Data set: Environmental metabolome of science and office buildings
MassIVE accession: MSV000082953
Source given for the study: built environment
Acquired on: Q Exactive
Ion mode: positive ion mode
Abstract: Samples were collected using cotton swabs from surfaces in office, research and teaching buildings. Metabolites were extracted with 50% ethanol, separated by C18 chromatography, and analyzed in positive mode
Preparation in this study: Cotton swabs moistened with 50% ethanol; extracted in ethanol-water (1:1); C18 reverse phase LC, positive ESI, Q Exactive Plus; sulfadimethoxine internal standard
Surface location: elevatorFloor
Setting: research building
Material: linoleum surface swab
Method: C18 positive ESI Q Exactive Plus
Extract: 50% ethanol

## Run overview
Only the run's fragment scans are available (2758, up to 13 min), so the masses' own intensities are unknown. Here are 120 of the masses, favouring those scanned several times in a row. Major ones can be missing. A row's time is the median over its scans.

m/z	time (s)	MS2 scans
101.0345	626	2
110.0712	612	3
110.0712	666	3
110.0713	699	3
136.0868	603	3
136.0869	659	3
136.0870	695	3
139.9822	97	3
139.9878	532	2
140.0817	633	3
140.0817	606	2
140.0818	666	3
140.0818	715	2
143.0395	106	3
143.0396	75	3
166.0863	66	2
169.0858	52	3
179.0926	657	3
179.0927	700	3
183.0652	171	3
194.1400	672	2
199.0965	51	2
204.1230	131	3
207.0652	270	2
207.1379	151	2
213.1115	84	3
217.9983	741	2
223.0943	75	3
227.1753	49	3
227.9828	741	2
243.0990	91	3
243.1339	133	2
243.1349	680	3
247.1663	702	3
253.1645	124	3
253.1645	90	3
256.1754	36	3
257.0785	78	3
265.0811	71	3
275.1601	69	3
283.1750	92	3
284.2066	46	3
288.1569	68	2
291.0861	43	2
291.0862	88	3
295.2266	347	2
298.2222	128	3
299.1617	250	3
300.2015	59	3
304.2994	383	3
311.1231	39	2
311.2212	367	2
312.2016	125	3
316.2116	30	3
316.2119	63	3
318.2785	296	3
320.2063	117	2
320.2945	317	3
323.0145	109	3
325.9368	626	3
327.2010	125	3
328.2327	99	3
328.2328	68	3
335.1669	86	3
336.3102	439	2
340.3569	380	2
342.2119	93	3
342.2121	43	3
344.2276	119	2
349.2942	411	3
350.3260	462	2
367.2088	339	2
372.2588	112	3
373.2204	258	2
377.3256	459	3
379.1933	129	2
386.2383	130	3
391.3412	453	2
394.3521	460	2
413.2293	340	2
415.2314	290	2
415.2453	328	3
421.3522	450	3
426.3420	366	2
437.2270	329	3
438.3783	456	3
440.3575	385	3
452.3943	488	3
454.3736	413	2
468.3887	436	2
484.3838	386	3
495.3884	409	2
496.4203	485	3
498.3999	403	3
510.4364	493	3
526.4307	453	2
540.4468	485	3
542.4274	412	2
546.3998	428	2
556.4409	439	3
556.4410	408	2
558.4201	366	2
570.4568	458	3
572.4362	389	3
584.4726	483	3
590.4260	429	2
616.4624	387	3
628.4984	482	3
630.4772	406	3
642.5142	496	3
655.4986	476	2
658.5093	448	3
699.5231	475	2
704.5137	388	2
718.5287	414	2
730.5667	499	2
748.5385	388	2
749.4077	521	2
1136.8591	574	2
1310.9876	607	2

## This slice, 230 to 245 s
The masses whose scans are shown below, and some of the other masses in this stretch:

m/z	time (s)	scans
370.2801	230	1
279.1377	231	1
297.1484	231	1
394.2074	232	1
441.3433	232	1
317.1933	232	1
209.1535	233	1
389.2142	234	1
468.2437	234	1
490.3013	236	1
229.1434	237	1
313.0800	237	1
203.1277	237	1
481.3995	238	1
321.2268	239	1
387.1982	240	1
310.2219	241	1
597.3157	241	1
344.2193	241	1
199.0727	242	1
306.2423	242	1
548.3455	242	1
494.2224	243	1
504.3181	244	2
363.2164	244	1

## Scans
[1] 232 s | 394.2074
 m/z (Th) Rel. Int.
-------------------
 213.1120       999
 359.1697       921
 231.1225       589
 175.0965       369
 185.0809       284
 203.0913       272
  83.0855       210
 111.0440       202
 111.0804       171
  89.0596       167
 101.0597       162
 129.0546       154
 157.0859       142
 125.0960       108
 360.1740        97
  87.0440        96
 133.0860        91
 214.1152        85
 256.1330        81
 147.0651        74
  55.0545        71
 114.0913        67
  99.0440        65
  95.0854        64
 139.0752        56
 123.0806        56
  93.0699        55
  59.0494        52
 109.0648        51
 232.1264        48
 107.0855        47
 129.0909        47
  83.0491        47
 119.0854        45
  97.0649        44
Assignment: Ion C17H32NO9+, likely [M+NH4]+ of C17H28O9; structure open.
Peak formulas, by exact mass: 55.0545: C4H7+; 59.0494: C3H7O+; 83.0491: C5H7O+; 83.0855: C6H11+; 87.0440: C4H7O2+; 89.0596: C4H9O2+; 93.0699: C7H9+; 95.0854: C7H11+; 97.0649: C6H9O+; 99.0440: C5H7O2+; 101.0597: C5H9O2+; 107.0855: C8H11+; 109.0648: C7H9O+; 111.0440: C6H7O2+; 111.0804: C7H11O+; 119.0854: C9H11+; 123.0806: C8H11O+; 125.0960: C8H13O+; 129.0546: C6H9O3+; 129.0909: C7H13O2+; 139.0752: C8H11O2+; 147.0651: C6H11O4+; 157.0859: C8H13O3+; 175.0965: C8H15O4+; 185.0809: C9H13O4+; 203.0913: C9H15O5+; 213.1120: C11H17O4+; 231.1225: C11H19O5+; 359.1697: C17H27O8+ (H2O + NH3 lost)

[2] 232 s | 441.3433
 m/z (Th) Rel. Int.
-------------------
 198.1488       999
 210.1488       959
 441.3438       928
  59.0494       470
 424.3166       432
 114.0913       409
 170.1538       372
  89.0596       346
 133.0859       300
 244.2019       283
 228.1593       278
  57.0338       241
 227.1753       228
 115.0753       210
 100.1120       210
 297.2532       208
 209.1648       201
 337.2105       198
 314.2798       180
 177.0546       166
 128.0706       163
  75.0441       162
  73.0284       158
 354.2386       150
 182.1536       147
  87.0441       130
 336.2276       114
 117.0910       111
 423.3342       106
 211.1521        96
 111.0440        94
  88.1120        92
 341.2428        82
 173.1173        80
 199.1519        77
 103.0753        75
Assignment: Ion C23H45N4O4+, likely [M+H]+ of C23H44N4O4; structure open.
Peak formulas, by exact mass: 57.0338: C3H5O+; 59.0494: C3H7O+; 73.0284: C3H5O2+; 75.0441: C3H7O2+; 87.0441: C4H7O2+; 88.1120: C5H14N+; 100.1120: C6H14N+; 103.0753: C5H11O2+; 111.0440: C6H7O2+; 114.0913: C6H12NO+; 115.0753: C6H11O2+; 117.0910: C6H13O2+; 128.0706: C6H10NO2+; 170.1538: C10H20NO+; 173.1173: C9H17O3+; 177.0546: C10H9O3+; 182.1536: C11H20NO+; 198.1488: C11H20NO2+; 209.1648: C12H21N2O+; 210.1488: C12H20NO2+; 227.1753: C12H23N2O2+; 228.1593: C12H22NO3+; 244.2019: C12H26N3O2+; 297.2532: C17H33N2O2+; 314.2798: C17H36N3O2+; 341.2428: C18H33N2O4+; 354.2386: C18H32N3O4+ (C5H13N lost); 423.3342: C23H43N4O3+ (H2O lost); 424.3166: C23H42N3O4+ (NH3 lost); 441.3438: C23H45N4O4+ precursor

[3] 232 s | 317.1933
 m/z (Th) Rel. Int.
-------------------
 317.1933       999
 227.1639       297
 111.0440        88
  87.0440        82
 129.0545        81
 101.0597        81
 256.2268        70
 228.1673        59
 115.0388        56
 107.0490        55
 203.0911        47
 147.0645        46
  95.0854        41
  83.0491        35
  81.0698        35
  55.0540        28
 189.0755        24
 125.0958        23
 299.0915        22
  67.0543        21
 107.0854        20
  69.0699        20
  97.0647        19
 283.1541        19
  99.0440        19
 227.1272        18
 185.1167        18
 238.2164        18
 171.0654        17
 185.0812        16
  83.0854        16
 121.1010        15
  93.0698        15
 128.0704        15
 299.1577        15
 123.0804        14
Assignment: [M+Na]+ of C14H30O6; best candidate, uncertain: 2-[2-[2-[2-(2-butoxyethoxy)ethoxy]ethoxy]ethoxy]ethanol, CCCCOCCOCCOCCOCCOCCO. Another ion of the same compound would help confirm this.
Peak formulas, by exact mass: 55.0540: C4H7+; 67.0543: C5H7+; 69.0699: C5H9+; 81.0698: C6H9+; 83.0491: C5H7O+; 83.0854: C6H11+; 87.0440: C4H7O2+; 93.0698: C7H9+; 95.0854: C7H11+; 97.0647: C6H9O+; 99.0440: C5H7O2+; 101.0597: C5H9O2+; 107.0490: C7H7O+; 107.0854: C8H11+; 111.0440: C6H7O2+; 115.0388: C5H7O3+; 121.1010: C9H13+; 123.0804: C8H11O+; 125.0958: C8H13O+; 129.0545: C6H9O3+; 147.0645: C6H11O4+; 227.1639: C13H23O3+; 317.1933: C14H30NaO6+ precursor

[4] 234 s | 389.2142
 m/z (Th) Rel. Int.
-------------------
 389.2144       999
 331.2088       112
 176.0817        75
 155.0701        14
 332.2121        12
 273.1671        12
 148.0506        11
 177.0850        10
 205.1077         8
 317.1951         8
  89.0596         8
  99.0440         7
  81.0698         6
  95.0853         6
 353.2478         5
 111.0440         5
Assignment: Ion C17H34NaO8+, likely [M+Na]+ of C17H34O8; structure open. A better scan would help confirm this.
Possible structures for C17H34O8 [M+Na]+ (probability): 8% CC(O)COC(C)COC(C)COC(C)COC(C)COCC(=O)O (in silico); 7% CC(CO)OCC(C)OCC(C)OCC(C)OCC(C)OCC(=O)O (in silico); 85% other
Peak formulas, by exact mass: 81.0698: C6H9+; 89.0596: C4H9O2+; 95.0853: C7H11+; 99.0440: C5H7O2+; 111.0440: C6H7O2+; 155.0701: C8H11O3+; 205.1077: C9H17O5+; 273.1671: C12H26NaO5+; 317.1951: C16H29O6+; 331.2088: C15H32NaO6+ (C2H2O2 lost); 389.2144: C17H34NaO8+ precursor

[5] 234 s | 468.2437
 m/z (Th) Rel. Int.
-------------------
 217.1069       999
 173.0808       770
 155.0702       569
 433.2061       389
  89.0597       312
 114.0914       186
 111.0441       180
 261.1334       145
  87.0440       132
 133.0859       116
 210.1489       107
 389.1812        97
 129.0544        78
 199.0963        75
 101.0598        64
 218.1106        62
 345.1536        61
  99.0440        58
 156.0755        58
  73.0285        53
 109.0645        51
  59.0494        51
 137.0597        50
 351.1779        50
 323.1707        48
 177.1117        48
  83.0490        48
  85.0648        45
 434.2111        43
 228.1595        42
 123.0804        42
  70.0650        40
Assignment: Ion C20H38NO11+, likely [M+NH4]+ of C20H34O11; structure open. Class: Carboxylic acids and derivatives.
Possible structures for C20H34O11 [M+NH4]+ (probability): 7% O=C(O)CCCCC(=O)OCCOCCOCCOCCOC(=O)CCCCC(=O)O; 5% O=C(CCCCC(=O)OCCOCCOC(=O)CCCCC(=O)OCCO)OCCO (in silico); 88% other
Peak formulas, by exact mass: 59.0494: C3H7O+; 73.0285: C3H5O2+; 83.0490: C5H7O+; 85.0648: C5H9O+; 87.0440: C4H7O2+; 89.0597: C4H9O2+; 99.0440: C5H7O2+; 101.0598: C5H9O2+; 109.0645: C7H9O+; 111.0441: C6H7O2+; 123.0804: C8H11O+; 129.0544: C6H9O3+; 137.0597: C8H9O2+; 155.0702: C8H11O3+; 173.0808: C8H13O4+; 177.1117: C8H17O4+; 199.0963: C10H15O4+; 210.1489: C12H20NO2+; 217.1069: C10H17O5+; 228.1595: C12H22NO3+; 261.1334: C12H21O6+; 323.1707: C14H27O8+; 389.1812: C18H29O9+; 433.2061: C20H33O10+ (H2O + NH3 lost)

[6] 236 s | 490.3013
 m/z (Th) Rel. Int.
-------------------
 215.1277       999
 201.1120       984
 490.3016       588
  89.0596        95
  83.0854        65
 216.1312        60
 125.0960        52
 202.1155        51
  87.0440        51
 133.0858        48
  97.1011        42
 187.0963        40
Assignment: Best ion formula, uncertain: C24H44NO9+. This spectrum alone may not be enough to confirm it.
Peak formulas, by exact mass: 83.0854: C6H11+; 87.0440: C4H7O2+; 89.0596: C4H9O2+; 97.1011: C7H13+; 125.0960: C8H13O+; 187.0963: C9H15O4+; 201.1120: C10H17O4+; 215.1277: C11H19O4+; 490.3016: C24H44NO9+ precursor

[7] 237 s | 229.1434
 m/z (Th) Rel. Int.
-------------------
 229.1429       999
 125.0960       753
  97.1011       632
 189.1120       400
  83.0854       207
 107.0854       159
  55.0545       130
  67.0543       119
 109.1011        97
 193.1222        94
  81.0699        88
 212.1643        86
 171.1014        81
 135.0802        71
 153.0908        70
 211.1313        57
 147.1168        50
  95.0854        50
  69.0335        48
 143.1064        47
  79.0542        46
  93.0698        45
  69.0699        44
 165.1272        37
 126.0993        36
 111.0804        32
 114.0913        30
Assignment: The ion is C12H21O4+.
Possible structures for C12H20O4 [M+H]+ (probability): 38% 1,5-dioxacyclotetradecane-6,14-dione, O=C1CCCCCCCC(=O)OCCCO1; 12% 2-methyl-1,4-dioxacyclotridecane-5,13-dione, CC1COC(=O)CCCCCCCC(=O)O1; 50% other
Peak formulas, by exact mass: 55.0545: C4H7+; 67.0543: C5H7+; 69.0335: C4H5O+; 69.0699: C5H9+; 79.0542: C6H7+; 81.0699: C6H9+; 83.0854: C6H11+; 93.0698: C7H9+; 95.0854: C7H11+; 97.1011: C7H13+; 107.0854: C8H11+; 109.1011: C8H13+; 111.0804: C7H11O+; 125.0960: C8H13O+; 135.0802: C9H11O+; 143.1064: C8H15O2+ (C4H6O2 lost); 147.1168: C11H15+; 153.0908: C9H13O2+ (C3H8O2 lost); 165.1272: C11H17O+ (CH2O2 + H2O lost); 171.1014: C9H15O3+ (C3H6O lost); 189.1120: C9H17O4+ (C3H4 lost); 193.1222: C12H17O2+ (2 H2O lost); 229.1429: C12H21O4+ precursor

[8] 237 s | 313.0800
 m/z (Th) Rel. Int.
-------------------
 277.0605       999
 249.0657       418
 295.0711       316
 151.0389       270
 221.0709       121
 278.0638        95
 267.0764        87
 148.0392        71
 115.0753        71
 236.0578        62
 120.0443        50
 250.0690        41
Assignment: Best ion formula, uncertain: C16H13N2O5+.
Peak formulas, by exact mass: 120.0443: C7H6NO+; 148.0392: C8H6NO2+; 151.0389: C8H7O3+; 221.0709: C14H9N2O+ (C2H4O4 lost); 249.0657: C15H9N2O2+ (CH2O2 + H2O lost); 267.0764: C15H11N2O3+ (CH2O2 lost); 277.0605: C16H9N2O3+ (2 H2O lost); 295.0711: C16H11N2O4+ (H2O lost)

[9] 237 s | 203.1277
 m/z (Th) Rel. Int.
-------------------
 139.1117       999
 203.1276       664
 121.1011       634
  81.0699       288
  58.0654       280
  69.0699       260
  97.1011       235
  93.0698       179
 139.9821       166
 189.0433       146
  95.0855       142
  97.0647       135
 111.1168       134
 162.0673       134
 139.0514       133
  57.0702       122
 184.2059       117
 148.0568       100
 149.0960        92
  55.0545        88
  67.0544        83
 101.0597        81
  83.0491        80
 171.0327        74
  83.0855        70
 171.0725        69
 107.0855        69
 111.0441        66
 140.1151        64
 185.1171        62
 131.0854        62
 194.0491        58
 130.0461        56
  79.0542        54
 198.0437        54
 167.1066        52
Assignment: Ion C10H19O4+, likely [M+H]+ of C10H18O4; structure open.
Possible structures for C10H18O4 [M+H]+ (probability): 49% Sebacic acid, O=C(O)CCCCCCCCC(=O)O; 51% other
Peak formulas, by exact mass: 55.0545: C4H7+; 57.0702: C4H9+; 67.0544: C5H7+; 69.0699: C5H9+; 79.0542: C6H7+; 81.0699: C6H9+; 83.0491: C5H7O+; 83.0855: C6H11+; 93.0698: C7H9+; 95.0855: C7H11+; 97.0647: C6H9O+; 97.1011: C7H13+; 101.0597: C5H9O2+; 107.0855: C8H11+; 111.0441: C6H7O2+; 111.1168: C8H15+ (C2H4O4 lost); 121.1011: C9H13+; 131.0854: C10H11+; 139.1117: C9H15O+ (CH2O2 + H2O lost); 149.0960: C10H13O+ (3 H2O lost); 167.1066: C10H15O2+ (2 H2O lost); 185.1171: C10H17O3+ (H2O lost); 203.1276: C10H19O4+ precursor

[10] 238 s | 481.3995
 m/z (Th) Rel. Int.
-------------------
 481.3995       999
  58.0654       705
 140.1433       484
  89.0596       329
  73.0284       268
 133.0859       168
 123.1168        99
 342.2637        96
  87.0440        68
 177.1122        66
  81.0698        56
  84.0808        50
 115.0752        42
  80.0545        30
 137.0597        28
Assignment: Ion C28H53N2O4+, likely [M+H]+ of C28H52N2O4; structure open. Class: Fatty Acyls.
Possible structures for C28H52N2O4 [M+H]+ (probability): 13% Bis(2,2,6,6-tetramethyl-4-piperidyl)sebacate, CC1(C)CC(OC(=O)CCCCCCCCC(=O)OC2CC(C)(C)NC(C)(C)C2)CC(C)(C)N1; 3% CC1(C)CC(OC(=O)C(CCCCCCCC(=O)O)C2CC(C)(C)NC(C)(C)C2)CC(C)(C)N1; 84% other
Peak formulas, by exact mass: 58.0654: C3H8N+; 73.0284: C3H5O2+; 81.0698: C6H9+; 84.0808: C5H10N+; 87.0440: C4H7O2+; 115.0752: C6H11O2+; 123.1168: C9H15+; 137.0597: C8H9O2+; 140.1433: C9H18N+; 342.2637: C19H36NO4+; 481.3995: C28H53N2O4+ precursor

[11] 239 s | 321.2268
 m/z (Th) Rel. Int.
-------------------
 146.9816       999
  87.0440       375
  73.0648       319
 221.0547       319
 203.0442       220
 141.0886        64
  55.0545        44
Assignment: The ion is C16H33O6+. A better scan would help confirm this.

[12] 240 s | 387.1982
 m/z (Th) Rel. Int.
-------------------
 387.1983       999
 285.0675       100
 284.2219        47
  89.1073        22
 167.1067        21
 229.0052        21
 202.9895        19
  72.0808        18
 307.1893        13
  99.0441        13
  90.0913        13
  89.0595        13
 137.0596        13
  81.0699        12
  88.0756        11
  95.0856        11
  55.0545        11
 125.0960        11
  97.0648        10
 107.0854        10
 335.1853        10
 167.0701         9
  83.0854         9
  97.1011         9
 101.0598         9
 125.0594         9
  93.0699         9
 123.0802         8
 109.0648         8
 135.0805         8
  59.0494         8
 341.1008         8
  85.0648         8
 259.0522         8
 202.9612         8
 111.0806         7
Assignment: Best ion formula, uncertain: C17H32NaO8+. Another ion of the same compound would help confirm this.

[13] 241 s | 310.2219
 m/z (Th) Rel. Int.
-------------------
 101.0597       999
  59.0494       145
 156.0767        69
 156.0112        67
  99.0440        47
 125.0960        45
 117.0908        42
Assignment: Best ion formula, uncertain: C14H32NO6+. Another ion of the same compound would help confirm this.
Peak formulas, by exact mass: 59.0494: C3H7O+; 99.0440: C5H7O2+; 101.0597: C5H9O2+; 117.0908: C6H13O2+; 125.0960: C8H13O+

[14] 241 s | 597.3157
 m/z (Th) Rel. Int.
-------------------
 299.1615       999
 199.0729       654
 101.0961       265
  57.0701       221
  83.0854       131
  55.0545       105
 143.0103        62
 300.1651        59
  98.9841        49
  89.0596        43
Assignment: Best ion formula, uncertain: C24H55O12P2+.
Peak formulas, by exact mass: 55.0545: C4H7+; 57.0701: C4H9+; 83.0854: C6H11+; 89.0596: C4H9O2+; 98.9841: H4O4P+; 101.0961: C6H13O+; 143.0103: C2H8O5P+; 199.0729: C6H16O5P+; 299.1615: C12H28O6P+

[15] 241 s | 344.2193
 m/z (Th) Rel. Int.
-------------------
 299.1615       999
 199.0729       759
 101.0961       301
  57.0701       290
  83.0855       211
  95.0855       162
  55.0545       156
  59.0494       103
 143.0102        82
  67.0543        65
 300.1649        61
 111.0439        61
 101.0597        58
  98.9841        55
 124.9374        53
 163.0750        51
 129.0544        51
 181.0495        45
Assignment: Best ion formula, uncertain: C16H30N3O5+. This spectrum alone may not be enough to confirm it.

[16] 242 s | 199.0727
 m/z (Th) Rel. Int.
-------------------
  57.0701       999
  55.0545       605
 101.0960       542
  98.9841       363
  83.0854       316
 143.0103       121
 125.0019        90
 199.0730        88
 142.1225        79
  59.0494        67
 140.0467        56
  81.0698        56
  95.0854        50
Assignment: [M+H]+ of C6H15O5P; best candidate, uncertain: 2-butoxyethyl dihydrogen phosphate, CCCCOCCOP(=O)(O)O.
Possible structures for C6H15O5P [M+H]+ (probability): 52% 2-butoxyethyl dihydrogen phosphate, CCCCOCCOP(=O)(O)O; 48% other
Peak formulas, by exact mass: 55.0545: C4H7+; 57.0701: C4H9+; 59.0494: C3H7O+; 81.0698: C6H9+; 83.0854: C6H11+; 98.9841: H4O4P+; 101.0960: C6H13O+ (H3PO4 lost); 143.0103: C2H8O5P+ (C4H8 lost); 199.0730: C6H16O5P+ precursor

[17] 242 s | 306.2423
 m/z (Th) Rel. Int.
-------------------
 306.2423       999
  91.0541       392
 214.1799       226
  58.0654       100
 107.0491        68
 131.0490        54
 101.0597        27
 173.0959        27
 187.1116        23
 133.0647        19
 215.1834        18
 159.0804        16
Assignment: Ion C19H32NO2+, likely [M]+ of C19H32NO2; structure open.
Possible structures for C19H32NO2 [M]+ (probability): 14% C[N+](C)(CCCCCCCCCC(=O)O)Cc1ccccc1 (in silico); 86% other
Peak formulas, by exact mass: 58.0654: C3H8N+; 91.0541: C7H7+; 101.0597: C5H9O2+; 107.0491: C7H7O+; 131.0490: C9H7O+; 133.0647: C9H9O+; 159.0804: C11H11O+; 214.1799: C12H24NO2+ (C7H8 lost); 306.2423: C19H32NO2+ precursor

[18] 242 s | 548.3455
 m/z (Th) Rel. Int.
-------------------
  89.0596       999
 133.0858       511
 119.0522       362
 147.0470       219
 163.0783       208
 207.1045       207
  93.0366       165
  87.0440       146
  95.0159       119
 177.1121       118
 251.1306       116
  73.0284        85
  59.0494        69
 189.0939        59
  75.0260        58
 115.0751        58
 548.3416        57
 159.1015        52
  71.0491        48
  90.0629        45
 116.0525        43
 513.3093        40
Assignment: By mass alone: 159.1015 C8H15O3+, 115.0751 C6H11O2+, 89.0596 C4H9O2+, 87.0440 C4H7O2+, 73.0284 C3H5O2+, 59.0494 C3H7O+. Often a marker: 89.0596 (polyethylene glycol unit); isomers are possible. Formula: undetermined. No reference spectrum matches.

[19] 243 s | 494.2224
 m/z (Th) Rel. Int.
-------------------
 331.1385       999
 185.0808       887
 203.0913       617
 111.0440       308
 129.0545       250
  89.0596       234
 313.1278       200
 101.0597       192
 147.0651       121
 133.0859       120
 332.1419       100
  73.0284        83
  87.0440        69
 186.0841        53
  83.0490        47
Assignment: [M+NH4]+ of C21H32O12; best candidate, uncertain: O=C(O)CCCCC(=O)OCC(COC(=O)CCCCC(=O)O)OC(=O)CCCCC(=O)O.
Possible structures for C21H32O12 [M+NH4]+ (probability): 69% O=C(O)CCCCC(=O)OCC(COC(=O)CCCCC(=O)O)OC(=O)CCCCC(=O)O; 31% other
Peak formulas, by exact mass: 73.0284: C3H5O2+; 83.0490: C5H7O+; 87.0440: C4H7O2+; 89.0596: C4H9O2+; 101.0597: C5H9O2+; 111.0440: C6H7O2+; 129.0545: C6H9O3+; 147.0651: C6H11O4+; 185.0808: C9H13O4+; 203.0913: C9H15O5+; 313.1278: C15H21O7+; 331.1385: C15H23O8+

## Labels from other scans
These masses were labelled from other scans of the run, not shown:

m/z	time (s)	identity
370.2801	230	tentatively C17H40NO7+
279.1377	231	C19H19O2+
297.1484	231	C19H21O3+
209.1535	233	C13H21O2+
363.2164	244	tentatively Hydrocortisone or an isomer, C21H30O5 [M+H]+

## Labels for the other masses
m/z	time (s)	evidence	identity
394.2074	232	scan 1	probably C17H28O9 [M+NH4]+
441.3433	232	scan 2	probably C23H44N4O4 [M+H]+
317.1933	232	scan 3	tentatively 2-[2-[2-[2-(2-butoxyethoxy)ethoxy]ethoxy]ethoxy]ethanol, C14H30O6 [M+Na]+, usually a lab contaminant
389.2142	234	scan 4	probably C17H34O8 [M+Na]+
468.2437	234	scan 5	probably C20H34O11 [M+NH4]+
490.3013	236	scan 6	tentatively C24H44NO9+
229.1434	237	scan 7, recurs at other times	C12H21O4+ (perhaps background, or a peak's tail)
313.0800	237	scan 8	tentatively C16H13N2O5+
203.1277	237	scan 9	probably C10H18O4 [M+H]+
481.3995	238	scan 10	probably C28H52N2O4 [M+H]+
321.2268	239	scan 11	probably C16H33O6+
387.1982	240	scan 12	tentatively C17H32NaO8+
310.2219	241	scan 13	tentatively C14H32NO6+
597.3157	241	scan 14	tentatively C24H55O12P2+
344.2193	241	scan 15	tentatively C16H30N3O5+
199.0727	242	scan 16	tentatively 2-butoxyethyl dihydrogen phosphate, C6H15O5P [M+H]+
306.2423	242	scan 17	probably C19H32NO2 [M]+
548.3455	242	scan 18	unlabelled
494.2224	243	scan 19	tentatively O=C(O)CCCCC(=O)OCC(COC(=O)CCCCC(=O)O)OC(=O)CCCCC(=O)O, C21H32O12 [M+NH4]+, usually a lab contaminant
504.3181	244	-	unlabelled